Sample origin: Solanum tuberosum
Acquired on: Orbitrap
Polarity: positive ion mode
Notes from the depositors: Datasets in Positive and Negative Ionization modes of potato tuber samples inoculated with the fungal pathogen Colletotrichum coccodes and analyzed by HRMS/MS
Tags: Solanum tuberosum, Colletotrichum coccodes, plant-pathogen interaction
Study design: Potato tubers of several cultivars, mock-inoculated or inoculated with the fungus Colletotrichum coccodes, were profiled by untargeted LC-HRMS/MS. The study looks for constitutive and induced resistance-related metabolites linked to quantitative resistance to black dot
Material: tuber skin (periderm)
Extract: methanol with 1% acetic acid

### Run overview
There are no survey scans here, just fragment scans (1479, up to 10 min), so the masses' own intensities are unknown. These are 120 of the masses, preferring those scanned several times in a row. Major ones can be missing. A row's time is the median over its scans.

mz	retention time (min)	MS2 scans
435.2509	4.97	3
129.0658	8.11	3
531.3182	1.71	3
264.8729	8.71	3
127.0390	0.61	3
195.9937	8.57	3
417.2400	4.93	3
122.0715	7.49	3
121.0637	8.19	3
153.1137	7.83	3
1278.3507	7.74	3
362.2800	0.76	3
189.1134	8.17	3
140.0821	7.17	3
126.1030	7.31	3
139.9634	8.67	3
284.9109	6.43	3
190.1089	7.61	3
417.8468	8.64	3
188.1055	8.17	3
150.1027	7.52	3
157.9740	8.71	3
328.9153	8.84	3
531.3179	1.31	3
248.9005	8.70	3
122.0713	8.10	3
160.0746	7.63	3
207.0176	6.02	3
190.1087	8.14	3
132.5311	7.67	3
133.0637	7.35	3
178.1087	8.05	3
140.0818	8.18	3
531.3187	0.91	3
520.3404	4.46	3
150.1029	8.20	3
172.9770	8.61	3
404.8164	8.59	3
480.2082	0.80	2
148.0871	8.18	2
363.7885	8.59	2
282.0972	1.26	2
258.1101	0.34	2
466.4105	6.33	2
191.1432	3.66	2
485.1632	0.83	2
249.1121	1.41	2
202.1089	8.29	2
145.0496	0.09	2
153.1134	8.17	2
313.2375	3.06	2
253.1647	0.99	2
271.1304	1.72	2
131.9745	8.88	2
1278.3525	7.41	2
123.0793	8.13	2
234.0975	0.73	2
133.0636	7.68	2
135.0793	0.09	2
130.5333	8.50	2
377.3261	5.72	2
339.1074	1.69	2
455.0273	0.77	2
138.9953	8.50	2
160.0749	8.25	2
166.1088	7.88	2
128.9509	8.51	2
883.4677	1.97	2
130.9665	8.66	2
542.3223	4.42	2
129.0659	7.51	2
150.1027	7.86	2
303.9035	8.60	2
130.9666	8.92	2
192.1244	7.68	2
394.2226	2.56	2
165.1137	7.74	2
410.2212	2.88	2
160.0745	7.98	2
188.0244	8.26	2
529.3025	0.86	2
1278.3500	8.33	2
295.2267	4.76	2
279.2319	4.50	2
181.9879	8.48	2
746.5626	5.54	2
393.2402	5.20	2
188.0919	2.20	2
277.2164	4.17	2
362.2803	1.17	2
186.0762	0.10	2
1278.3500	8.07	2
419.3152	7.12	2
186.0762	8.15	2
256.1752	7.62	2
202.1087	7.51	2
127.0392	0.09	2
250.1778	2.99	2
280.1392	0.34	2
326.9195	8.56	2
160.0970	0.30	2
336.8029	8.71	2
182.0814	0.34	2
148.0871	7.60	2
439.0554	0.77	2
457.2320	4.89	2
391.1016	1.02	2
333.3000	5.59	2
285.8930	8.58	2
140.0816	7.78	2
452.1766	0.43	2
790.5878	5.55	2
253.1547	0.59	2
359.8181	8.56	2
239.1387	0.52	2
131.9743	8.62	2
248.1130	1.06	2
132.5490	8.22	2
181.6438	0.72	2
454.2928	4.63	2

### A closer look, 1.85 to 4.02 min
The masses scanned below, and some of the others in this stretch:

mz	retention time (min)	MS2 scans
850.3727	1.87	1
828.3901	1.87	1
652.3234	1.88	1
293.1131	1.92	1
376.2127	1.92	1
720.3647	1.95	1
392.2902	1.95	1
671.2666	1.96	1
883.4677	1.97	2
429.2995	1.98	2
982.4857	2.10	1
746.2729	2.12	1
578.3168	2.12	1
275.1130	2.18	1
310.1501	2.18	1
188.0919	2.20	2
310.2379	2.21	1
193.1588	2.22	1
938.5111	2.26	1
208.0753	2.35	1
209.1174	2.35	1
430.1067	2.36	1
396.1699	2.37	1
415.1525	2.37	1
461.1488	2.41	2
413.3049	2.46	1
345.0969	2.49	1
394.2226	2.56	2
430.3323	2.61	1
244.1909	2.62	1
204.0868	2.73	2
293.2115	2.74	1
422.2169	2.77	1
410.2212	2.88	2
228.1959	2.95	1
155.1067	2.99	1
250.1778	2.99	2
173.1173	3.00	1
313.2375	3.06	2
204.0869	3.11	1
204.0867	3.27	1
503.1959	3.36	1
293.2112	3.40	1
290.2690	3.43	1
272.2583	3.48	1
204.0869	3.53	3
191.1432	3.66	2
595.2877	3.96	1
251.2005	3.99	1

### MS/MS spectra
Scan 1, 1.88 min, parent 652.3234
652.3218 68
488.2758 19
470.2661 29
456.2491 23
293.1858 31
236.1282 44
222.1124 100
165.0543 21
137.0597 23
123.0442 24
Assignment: Ion C35H46N3O9+, likely [M+H]+ of C35H45N3O9; structure open. Estimated probability 0.93.
Peak formulas, by exact mass: 123.0442 C7H7O2+; 137.0597 C8H9O2+; 165.0543 C9H9O3+; 222.1124 C12H16NO3+; 236.1282 C13H18NO3+; 293.1858 C16H25N2O3+; 456.2491 C25H34N3O5+ (loss of C10H12O4); 470.2661 C26H36N3O5+ (loss of C9H10O4); 488.2758 C26H38N3O6+ (loss of C9H8O3); 652.3218 C35H46N3O9+ (precursor)
Structure candidates for C35H45N3O9 [M+H]+, most likely first: 0.05 COc1cc(CCC(=O)NCCCCN(CCCNC(=O)CCc2ccc(O)c(O)c2)C(=O)CCc2ccc(O)c(O)c2)ccc1O (in silico); 0.04 O=C(CCc1ccc(O)c(O)c1)NCCCCN(CCCNC(=O)CCc1ccc(O)c(O)c1)C(=O)CCCc1ccc(O)c(O)c1 (in silico); 0.03 COc1cc(CCC(=O)N(CCCCNC(=O)CCc2ccc(O)c(O)c2)CCCNC(=O)CCc2ccc(O)c(O)c2)ccc1O (in silico); 0.03 COc1cc(CCC(=O)NCCCN(CCCCNC(=O)CCc2ccc(O)c(O)c2)C(=O)CCc2ccc(O)c(O)c2)ccc1O (in silico); 0.85 none of these

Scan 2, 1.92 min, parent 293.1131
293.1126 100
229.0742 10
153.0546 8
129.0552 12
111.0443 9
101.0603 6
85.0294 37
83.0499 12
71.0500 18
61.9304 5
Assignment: C14H17N2O5+ fits the precursor's mass; [M+H]+ of C14H16N2O5. Structure not assigned.
Peak formulas, by exact mass: 71.0500 C4H7O+; 83.0499 C5H7O+; 85.0294 C4H5O2+; 101.0603 C5H9O2+ (loss of C9H8N2O3); 111.0443 C6H7O2+ (loss of C8H10N2O3); 129.0552 C6H9O3+ (loss of C8H8N2O2); 153.0546 C8H9O3+ (loss of C6H8N2O2); 229.0742 C13H11NO3+•; 293.1126 C14H17N2O5+ (precursor)

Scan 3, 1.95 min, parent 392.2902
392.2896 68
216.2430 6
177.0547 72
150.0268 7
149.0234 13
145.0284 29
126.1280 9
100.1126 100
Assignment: Ion C22H38N3O3+, likely [M+H]+ of C22H37N3O3; structure open. Estimated probability 0.97.
Peak formulas, by exact mass: 100.1126 C6H14N+; 126.1280 C8H16N+; 145.0284 C9H5O2+; 149.0234 C8H5O3+; 177.0547 C10H9O3+; 216.2430 C12H30N3+ (loss of C10H8O3); 392.2896 C22H38N3O3+ (precursor)
Structure candidates for C22H37N3O3 [M+H]+, most likely first: 0.21 COc1cc(C=CC(=O)N(CCCCN(C)C)CCCCN(C)C)ccc1O (in silico); 0.79 none of these

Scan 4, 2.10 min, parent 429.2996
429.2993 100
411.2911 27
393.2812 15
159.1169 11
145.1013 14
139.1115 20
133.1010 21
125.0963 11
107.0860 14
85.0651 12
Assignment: Ion formula C27H41O4+; adduct and structure open. Estimated probability 0.98.
Peak formulas, by exact mass: 85.0651 C5H9O+; 107.0860 C8H11+; 125.0963 C8H13O+; 133.1010 C10H13+; 139.1115 C9H15O+; 145.1013 C11H13+; 159.1169 C12H15+; 393.2812 C27H37O2+ (loss of 2 H2O); 411.2911 C27H39O3+ (loss of H2O); 429.2993 C27H41O4+ (precursor)

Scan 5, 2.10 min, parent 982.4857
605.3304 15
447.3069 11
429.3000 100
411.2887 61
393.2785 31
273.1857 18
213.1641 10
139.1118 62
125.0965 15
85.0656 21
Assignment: Ion C45H76NO22+, likely [M+NH4]+ of C45H72O22; structure open. Estimated probability 0.93. Likely class: Steroids and steroid derivatives.
Peak formulas, by exact mass: 85.0656 C5H9O+; 125.0965 C8H13O+; 139.1118 C9H15O+; 213.1641 C16H21+; 273.1857 C18H25O2+; 393.2785 C27H37O2+; 411.2887 C27H39O3+; 429.3000 C27H41O4+; 447.3069 C34H39+

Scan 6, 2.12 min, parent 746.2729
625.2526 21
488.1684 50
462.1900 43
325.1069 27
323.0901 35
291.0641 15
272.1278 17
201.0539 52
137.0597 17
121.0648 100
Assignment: Ion C39H44N3O10S+, likely [M+H]+ of C39H43N3O10S; structure open. Estimated probability 0.96.
Peak formulas, by exact mass: 121.0648 C8H9O+; 137.0597 C8H9O2+; 291.0641 C10H15N2O6S+; 323.0901 C23H15S+; 625.2526 C37H39NO6S+•
Structure candidates for C39H43N3O10S [M+H]+, most likely first: 0.07 COc1cc(C(SCC(N)C(=O)O)C2C(=O)N(CCc3ccc(O)cc3)C(c3ccc(O)c(OC)c3)C2C(=O)NCCc2ccc(O)cc2)ccc1O (in silico); 0.05 COc1cc(C=C(C(=O)NCCc2ccc(O)cc2)C(C(=O)NCCc2ccc(O)cc2)C(SCC(N)C(=O)O)c2ccc(O)c(OC)c2)ccc1O (in silico); 0.88 none of these

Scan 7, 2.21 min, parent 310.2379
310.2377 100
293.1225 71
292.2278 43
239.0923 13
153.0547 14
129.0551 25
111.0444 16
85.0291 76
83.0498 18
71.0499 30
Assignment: Ion formula C18H32NO3+; adduct and structure open. Estimated probability 0.93.
Peak formulas, by exact mass: 71.0499 C4H7O+; 83.0498 C5H7O+; 85.0291 C4H5O2+; 111.0444 C6H7O2+ (loss of C12H25NO); 129.0551 C6H9O3+ (loss of C12H23N); 153.0547 C8H9O3+ (loss of C10H23N); 292.2278 C18H30NO2+ (loss of H2O); 310.2377 C18H32NO3+ (precursor)

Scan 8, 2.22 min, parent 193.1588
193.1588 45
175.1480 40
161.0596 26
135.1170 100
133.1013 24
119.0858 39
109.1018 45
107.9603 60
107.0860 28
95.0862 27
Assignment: Ion C13H21O+, likely [M+H]+ of C13H20O; structure open. Estimated probability 0.84.
Peak formulas, by exact mass: 95.0862 C7H11+ (loss of C6H10O); 107.0860 C8H11+ (loss of C5H10O); 109.1018 C8H13+ (loss of C5H8O); 119.0858 C9H11+ (loss of C4H10O); 133.1013 C10H13+ (loss of C3H8O); 135.1170 C10H15+ (loss of C3H6O); 175.1480 C13H19+ (loss of H2O); 193.1588 C13H21O+ (precursor)

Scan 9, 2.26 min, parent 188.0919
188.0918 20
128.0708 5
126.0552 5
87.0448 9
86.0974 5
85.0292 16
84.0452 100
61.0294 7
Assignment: Ion formula C8H14NO4+; adduct and structure open. Estimated probability 1.00.
Peak formulas, by exact mass: 61.0294 C2H5O2+ (loss of C6H9NO2); 84.0452 C4H6NO+ (loss of C4H8O3); 85.0292 C4H5O2+ (loss of C4H9NO2); 86.0974 C5H12N+ (loss of C3H2O4); 87.0448 C4H7O2+ (loss of C4H7NO2); 126.0552 C6H8NO2+ (loss of C2H6O2); 128.0708 C6H10NO2+ (loss of C2H4O2); 188.0918 C8H14NO4+ (precursor)

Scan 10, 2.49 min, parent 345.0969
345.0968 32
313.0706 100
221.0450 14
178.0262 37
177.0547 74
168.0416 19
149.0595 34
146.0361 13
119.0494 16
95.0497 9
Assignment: Ion formula C18H17O7+; adduct and structure open. Estimated probability 0.99.
Peak formulas, by exact mass: 95.0497 C6H7O+; 119.0494 C8H7O+; 146.0361 C9H6O2+•; 149.0595 C9H9O2+ (loss of C9H8O5); 168.0416 C8H8O4+•; 177.0547 C10H9O3+ (loss of C8H8O4); 178.0262 C9H6O4+•; 221.0450 C11H9O5+ (loss of C7H8O2); 313.0706 C17H13O6+ (loss of CH4O); 345.0968 C18H17O7+ (precursor)

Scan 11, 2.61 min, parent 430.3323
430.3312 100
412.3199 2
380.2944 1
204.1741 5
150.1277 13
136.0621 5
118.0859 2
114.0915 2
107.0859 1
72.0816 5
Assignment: Ion C27H44NO3+, likely [M+H]+ of C27H43NO3; structure open. Estimated probability 0.88. Likely class: Steroids and steroid derivatives.
Peak formulas, by exact mass: 72.0816 C4H10N+; 107.0859 C8H11+; 114.0915 C6H12NO+; 118.0859 C5H12NO2+; 150.1277 C10H16N+; 380.2944 C26H38NO+; 430.3312 C27H44NO3+ (precursor)

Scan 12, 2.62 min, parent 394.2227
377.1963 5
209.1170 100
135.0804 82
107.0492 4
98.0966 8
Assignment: Ion formula C21H32NO6+; adduct and structure open. Estimated probability 1.00.
Peak formulas, by exact mass: 107.0492 C7H7O+; 135.0804 C9H11O+; 209.1170 C12H17O3+ (loss of C9H15NO3); 377.1963 C21H29O6+ (loss of NH3)

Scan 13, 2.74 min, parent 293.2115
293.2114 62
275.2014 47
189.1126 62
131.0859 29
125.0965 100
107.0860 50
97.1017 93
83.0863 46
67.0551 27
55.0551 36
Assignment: Ion formula C18H29O3+; adduct and structure open. Estimated probability 1.00. Likely class: Fatty Acyls.
Peak formulas, by exact mass: 55.0551 C4H7+; 67.0551 C5H7+; 83.0863 C6H11+; 97.1017 C7H13+ (loss of C11H16O3); 107.0860 C8H11+ (loss of C10H18O3); 125.0965 C8H13O+ (loss of C10H16O2); 131.0859 C10H11+ (loss of C8H18O3); 275.2014 C18H27O2+ (loss of H2O); 293.2114 C18H29O3+ (precursor)
Structure candidates, most likely first: 0.09 10-OPDA, CCC=CCC1C=CC(=O)C1CCCCCCCC(=O)O as [M+H]+; 0.04 8-(3-hydroxy-5-oxo-2-pent-2-enylcyclopentyl)octanoic acid, CCC=CCC1C(O)CC(=O)C1CCCCCCCC(=O)O as [M+H-H2O]+; 0.87 none of these

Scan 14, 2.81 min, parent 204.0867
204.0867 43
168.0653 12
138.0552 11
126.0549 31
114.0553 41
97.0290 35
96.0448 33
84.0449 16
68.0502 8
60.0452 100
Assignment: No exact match. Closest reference: Glucosamine, NC1C(O)OC(CO)C(O)C1O ([M+H-H2O]+ 162.0761), shifted by +42.0106 (+C2H2O). That gives C8H14NO5+. The link is tentative.
Peak formulas, by exact mass: 60.0452 C2H6NO+ (loss of C6H8O4); 68.0502 C4H6N+ (loss of C4H8O5); 84.0449 C4H6NO+ (loss of C4H8O4); 96.0448 C5H6NO+ (loss of C3H8O4); 97.0290 C5H5O2+ (loss of C3H9NO3); 114.0553 C5H8NO2+ (loss of C3H6O3); 126.0549 C6H8NO2+ (loss of C2H6O3); 138.0552 C7H8NO2+; 168.0653 C8H10NO3+ (loss of 2 H2O); 204.0867 C8H14NO5+ (precursor)

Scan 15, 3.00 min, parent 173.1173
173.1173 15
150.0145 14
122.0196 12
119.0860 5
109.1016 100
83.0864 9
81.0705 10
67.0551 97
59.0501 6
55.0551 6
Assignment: Ion formula C9H17O3+; adduct and structure open. Estimated probability 1.00.
Peak formulas, by exact mass: 55.0551 C4H7+ (loss of C5H10O3); 59.0501 C3H7O+ (loss of C6H10O2); 67.0551 C5H7+ (loss of C4H10O3); 81.0705 C6H9+ (loss of C3H8O3); 83.0864 C6H11+ (loss of C3H6O3); 109.1016 C8H13+ (loss of CH2O2 + H2O); 119.0860 C9H11+ (loss of 3 H2O); 173.1173 C9H17O3+ (precursor)

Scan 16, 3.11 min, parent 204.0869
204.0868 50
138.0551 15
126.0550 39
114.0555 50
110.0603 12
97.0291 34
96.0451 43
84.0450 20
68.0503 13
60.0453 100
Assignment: Ion formula C8H14NO5+; adduct and structure open. Estimated probability 1.00. Likely class: Organooxygen compounds.
Peak formulas, by exact mass: 60.0453 C2H6NO+ (loss of C6H8O4); 68.0503 C4H6N+ (loss of C4H8O5); 84.0450 C4H6NO+ (loss of C4H8O4); 96.0451 C5H6NO+ (loss of C3H8O4); 97.0291 C5H5O2+ (loss of C3H9NO3); 110.0603 C6H8NO+ (loss of C2H6O4); 114.0555 C5H8NO2+ (loss of C3H6O3); 126.0550 C6H8NO2+ (loss of C2H6O3); 138.0551 C7H8NO2+; 204.0868 C8H14NO5+ (precursor)

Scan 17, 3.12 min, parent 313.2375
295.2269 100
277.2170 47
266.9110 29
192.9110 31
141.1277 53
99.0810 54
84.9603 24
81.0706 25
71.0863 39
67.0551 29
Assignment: Ion formula probably C18H33O4+. Estimated probability 0.72.
Peak formulas, by exact mass: 67.0551 C5H7+; 71.0863 C5H11+; 81.0706 C6H9+; 99.0810 C6H11O+; 141.1277 C9H17O+ (loss of C9H16O3); 277.2170 C18H29O2+ (loss of 2 H2O); 295.2269 C18H31O3+ (loss of H2O)
Structure candidates for C18H32O4 [M+H]+, most likely first: 0.09 CCCCCC(=O)CCCC(=O)CCCCCCCC(=O)O (in silico); 0.91 none of these

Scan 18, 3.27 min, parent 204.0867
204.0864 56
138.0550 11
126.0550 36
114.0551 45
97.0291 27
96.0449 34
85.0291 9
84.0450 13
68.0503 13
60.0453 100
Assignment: Level 3: related to the [M+H-H2O]+ ion of Glucosamine, NC1C(O)OC(CO)C(O)C1O, with +C2H2O (+42.0106 Da). That gives C8H14NO5+. The link is tentative.
Peak formulas, by exact mass: 60.0453 C2H6NO+ (loss of C6H8O4); 68.0503 C4H6N+ (loss of C4H8O5); 84.0450 C4H6NO+ (loss of C4H8O4); 85.0291 C4H5O2+ (loss of C4H9NO3); 96.0449 C5H6NO+ (loss of C3H8O4); 97.0291 C5H5O2+ (loss of C3H9NO3); 114.0551 C5H8NO2+ (loss of C3H6O3); 126.0550 C6H8NO2+ (loss of C2H6O3); 138.0550 C7H8NO2+; 204.0864 C8H14NO5+ (precursor)

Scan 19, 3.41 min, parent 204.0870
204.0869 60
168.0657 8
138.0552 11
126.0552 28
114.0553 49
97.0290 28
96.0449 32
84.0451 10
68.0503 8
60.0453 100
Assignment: Ion formula C8H14NO5+; adduct and structure open. Estimated probability 1.00. Likely class: Organooxygen compounds.
Peak formulas, by exact mass: 60.0453 C2H6NO+ (loss of C6H8O4); 68.0503 C4H6N+ (loss of C4H8O5); 84.0451 C4H6NO+ (loss of C4H8O4); 96.0449 C5H6NO+ (loss of C3H8O4); 97.0290 C5H5O2+ (loss of C3H9NO3); 114.0553 C5H8NO2+ (loss of C3H6O3); 126.0552 C6H8NO2+ (loss of C2H6O3); 138.0552 C7H8NO2+; 168.0657 C8H10NO3+ (loss of 2 H2O); 204.0869 C8H14NO5+ (precursor)

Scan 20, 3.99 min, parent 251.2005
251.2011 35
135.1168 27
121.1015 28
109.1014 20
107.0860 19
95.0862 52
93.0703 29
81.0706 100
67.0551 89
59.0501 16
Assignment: Ion formula C16H27O2+; adduct and structure open. Estimated probability 1.00.
Peak formulas, by exact mass: 59.0501 C3H7O+ (loss of C13H20O); 67.0551 C5H7+ (loss of C11H20O2); 81.0706 C6H9+ (loss of C10H18O2); 93.0703 C7H9+ (loss of C9H18O2); 95.0862 C7H11+ (loss of C9H16O2); 107.0860 C8H11+ (loss of C8H16O2); 109.1014 C8H13+ (loss of C8H14O2); 121.1015 C9H13+ (loss of C7H14O2); 135.1168 C10H15+ (loss of C6H12O2); 251.2011 C16H27O2+ (precursor)

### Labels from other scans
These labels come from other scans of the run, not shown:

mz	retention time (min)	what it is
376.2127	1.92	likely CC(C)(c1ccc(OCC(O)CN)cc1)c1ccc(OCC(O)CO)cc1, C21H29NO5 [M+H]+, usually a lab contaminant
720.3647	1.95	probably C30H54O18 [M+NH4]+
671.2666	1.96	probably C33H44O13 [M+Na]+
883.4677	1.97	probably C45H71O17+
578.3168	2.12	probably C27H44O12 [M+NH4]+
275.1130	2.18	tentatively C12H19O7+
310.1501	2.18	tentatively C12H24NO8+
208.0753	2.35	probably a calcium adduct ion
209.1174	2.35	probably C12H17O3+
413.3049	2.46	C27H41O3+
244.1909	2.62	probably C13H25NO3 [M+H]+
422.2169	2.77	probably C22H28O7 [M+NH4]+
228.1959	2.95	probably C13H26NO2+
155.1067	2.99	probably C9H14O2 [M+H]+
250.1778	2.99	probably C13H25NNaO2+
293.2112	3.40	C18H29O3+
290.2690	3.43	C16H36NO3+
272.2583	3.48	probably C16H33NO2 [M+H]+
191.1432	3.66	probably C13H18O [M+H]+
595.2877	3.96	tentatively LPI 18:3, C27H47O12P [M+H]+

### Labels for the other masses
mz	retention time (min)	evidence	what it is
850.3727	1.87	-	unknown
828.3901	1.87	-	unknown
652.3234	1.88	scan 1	probably C35H45N3O9 [M+H]+
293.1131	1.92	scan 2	probably C14H16N2O5 [M+H]+
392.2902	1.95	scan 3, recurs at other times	probably C22H37N3O3 [M+H]+ (perhaps background, or a peak's tail)
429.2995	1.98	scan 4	C27H41O4+
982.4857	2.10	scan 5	probably C45H72O22 [M+NH4]+
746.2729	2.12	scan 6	probably C39H43N3O10S [M+H]+
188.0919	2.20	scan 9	C8H14NO4+
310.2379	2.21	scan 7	C18H32NO3+
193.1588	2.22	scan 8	probably C13H20O [M+H]+
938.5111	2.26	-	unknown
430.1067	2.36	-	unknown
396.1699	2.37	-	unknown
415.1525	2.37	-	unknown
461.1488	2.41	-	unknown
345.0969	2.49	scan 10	C18H17O7+
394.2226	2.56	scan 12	C21H32NO6+
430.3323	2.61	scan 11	probably C27H43NO3 [M+H]+
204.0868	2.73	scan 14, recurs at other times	C8H14NO5+ (perhaps background, or a peak's tail)
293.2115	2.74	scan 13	C18H29O3+
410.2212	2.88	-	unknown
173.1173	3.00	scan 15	C9H17O3+
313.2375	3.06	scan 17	tentatively C18H33O4+
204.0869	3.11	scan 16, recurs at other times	C8H14NO5+ (perhaps background, or a peak's tail)
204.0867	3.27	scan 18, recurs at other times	C8H14NO5+ (perhaps background, or a peak's tail)
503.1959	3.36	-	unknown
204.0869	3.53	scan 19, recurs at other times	C8H14NO5+ (perhaps background, or a peak's tail)
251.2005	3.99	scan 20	C16H27O2+